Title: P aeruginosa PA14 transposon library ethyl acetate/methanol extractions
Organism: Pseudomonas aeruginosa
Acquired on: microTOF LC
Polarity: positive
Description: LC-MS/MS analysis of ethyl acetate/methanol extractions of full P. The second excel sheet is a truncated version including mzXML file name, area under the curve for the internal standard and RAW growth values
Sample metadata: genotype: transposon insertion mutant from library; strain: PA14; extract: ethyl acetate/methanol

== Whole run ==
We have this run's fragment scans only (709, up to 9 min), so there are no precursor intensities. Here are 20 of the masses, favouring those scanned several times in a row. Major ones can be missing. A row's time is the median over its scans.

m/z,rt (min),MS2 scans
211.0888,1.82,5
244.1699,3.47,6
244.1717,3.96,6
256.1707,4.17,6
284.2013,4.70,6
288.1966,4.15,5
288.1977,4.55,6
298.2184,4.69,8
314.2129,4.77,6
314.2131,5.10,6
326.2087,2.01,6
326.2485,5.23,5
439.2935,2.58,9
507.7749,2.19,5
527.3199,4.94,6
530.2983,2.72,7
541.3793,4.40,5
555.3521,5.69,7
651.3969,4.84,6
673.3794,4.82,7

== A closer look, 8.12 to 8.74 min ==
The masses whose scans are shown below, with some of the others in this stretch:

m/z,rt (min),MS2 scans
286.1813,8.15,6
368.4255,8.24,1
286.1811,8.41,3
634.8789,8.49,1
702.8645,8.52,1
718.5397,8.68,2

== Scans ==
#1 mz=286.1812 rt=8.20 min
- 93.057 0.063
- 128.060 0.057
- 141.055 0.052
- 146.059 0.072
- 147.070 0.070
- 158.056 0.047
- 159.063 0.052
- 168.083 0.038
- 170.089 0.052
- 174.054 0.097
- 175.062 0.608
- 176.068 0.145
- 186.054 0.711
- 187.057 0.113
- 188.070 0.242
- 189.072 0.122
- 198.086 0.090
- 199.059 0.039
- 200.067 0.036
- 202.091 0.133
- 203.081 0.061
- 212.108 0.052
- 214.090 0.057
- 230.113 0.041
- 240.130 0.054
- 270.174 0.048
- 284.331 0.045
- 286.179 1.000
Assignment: Ion C18H24NO2+, likely [M+H]+ of C18H23NO2; structure open. (p = 0.94).
Assigned peaks:
- 146.059 C9H8NO+ loss of C9H16O
- 174.054 C10H8NO2+ loss of C8H16
- 186.054 C11H8NO2+ loss of C7H16
- 188.070 C11H10NO2+ loss of C7H14
- 212.108 C14H14NO+ loss of C4H10O
- 286.179 C18H24NO2+ precursor
Possible structures for C18H23NO2 [M+H]+ (probability):
- 1-hydroxy-2-(non-1-en-1-yl)quinolin-4-one, CCCCCCCC=Cc1cc(=O)c2ccccc2n1O: 26%
- CCCCCCCC=Cc1[nH]c2ccccc2c(=O)c1O (in silico): 9%
- not listed: 65%

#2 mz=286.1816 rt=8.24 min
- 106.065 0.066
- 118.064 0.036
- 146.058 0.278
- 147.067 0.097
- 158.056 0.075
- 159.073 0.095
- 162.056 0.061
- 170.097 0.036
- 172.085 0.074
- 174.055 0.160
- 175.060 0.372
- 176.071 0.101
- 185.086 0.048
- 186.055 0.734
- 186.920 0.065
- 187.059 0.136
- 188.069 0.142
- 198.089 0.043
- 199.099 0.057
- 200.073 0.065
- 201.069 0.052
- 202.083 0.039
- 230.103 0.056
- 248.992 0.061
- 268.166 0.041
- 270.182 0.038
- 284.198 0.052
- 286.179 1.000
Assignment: Ion C18H24NO2+, likely [M+H]+ of C18H23NO2; structure open. (p = 0.92).
Assigned peaks:
- 106.065 C7H8N+ loss of C11H16O2
- 118.064 C8H8N+ loss of C10H16O2
- 146.058 C9H8NO+ loss of C9H16O
- 162.056 C9H8NO2+ loss of C9H16
- 170.097 C12H12N+ loss of C6H12O2
- 174.055 C10H8NO2+ loss of C8H16
- 176.071 C10H10NO2+ loss of C8H14
- 186.055 C11H8NO2+ loss of C7H16
- 188.069 C11H10NO2+ loss of C7H14
- 200.073 C12H10NO2+ loss of C6H14
- 286.179 C18H24NO2+ precursor

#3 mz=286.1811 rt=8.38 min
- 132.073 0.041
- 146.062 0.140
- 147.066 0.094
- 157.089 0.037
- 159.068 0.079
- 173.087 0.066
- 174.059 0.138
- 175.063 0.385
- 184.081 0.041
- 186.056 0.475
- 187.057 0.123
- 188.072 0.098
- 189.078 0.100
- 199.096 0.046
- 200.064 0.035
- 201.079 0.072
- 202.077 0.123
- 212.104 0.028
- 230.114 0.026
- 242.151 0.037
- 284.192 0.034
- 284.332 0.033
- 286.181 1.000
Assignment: Ion C18H24NO2+, likely [M+H]+ of C18H23NO2; structure open. (p = 0.92).
Assigned peaks:
- 186.056 C11H8NO2+ loss of C7H16
- 188.072 C11H10NO2+ loss of C7H14
- 212.104 C14H14NO+ loss of C4H10O
- 286.181 C18H24NO2+ precursor

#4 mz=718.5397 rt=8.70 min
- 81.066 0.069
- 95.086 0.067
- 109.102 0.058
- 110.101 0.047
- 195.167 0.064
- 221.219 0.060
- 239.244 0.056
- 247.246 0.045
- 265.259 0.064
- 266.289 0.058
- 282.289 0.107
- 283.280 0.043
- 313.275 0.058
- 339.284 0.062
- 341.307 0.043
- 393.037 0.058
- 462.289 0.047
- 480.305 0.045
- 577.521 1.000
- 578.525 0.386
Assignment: Ion C39H77NO8P+, likely [M+H]+ of C39H76NO8P; structure open. (p = 0.92).
Assigned peaks:
- 95.086 C7H11+
- 109.102 C8H13+
- 313.275 C19H37O3+
- 341.307 C21H41O3+
- 480.305 C23H47NO7P+
- 577.521 C37H69O4+ loss of C2H8NO4P

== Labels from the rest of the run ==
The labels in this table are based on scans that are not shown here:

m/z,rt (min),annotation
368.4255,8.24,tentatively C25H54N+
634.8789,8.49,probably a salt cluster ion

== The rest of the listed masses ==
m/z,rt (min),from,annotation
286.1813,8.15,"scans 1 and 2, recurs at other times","probably C18H23NO2 [M+H]+ (perhaps background, or a peak's tail)"
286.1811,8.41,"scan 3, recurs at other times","probably C18H23NO2 [M+H]+ (perhaps background, or a peak's tail)"
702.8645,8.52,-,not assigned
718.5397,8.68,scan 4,probably C39H76NO8P [M+H]+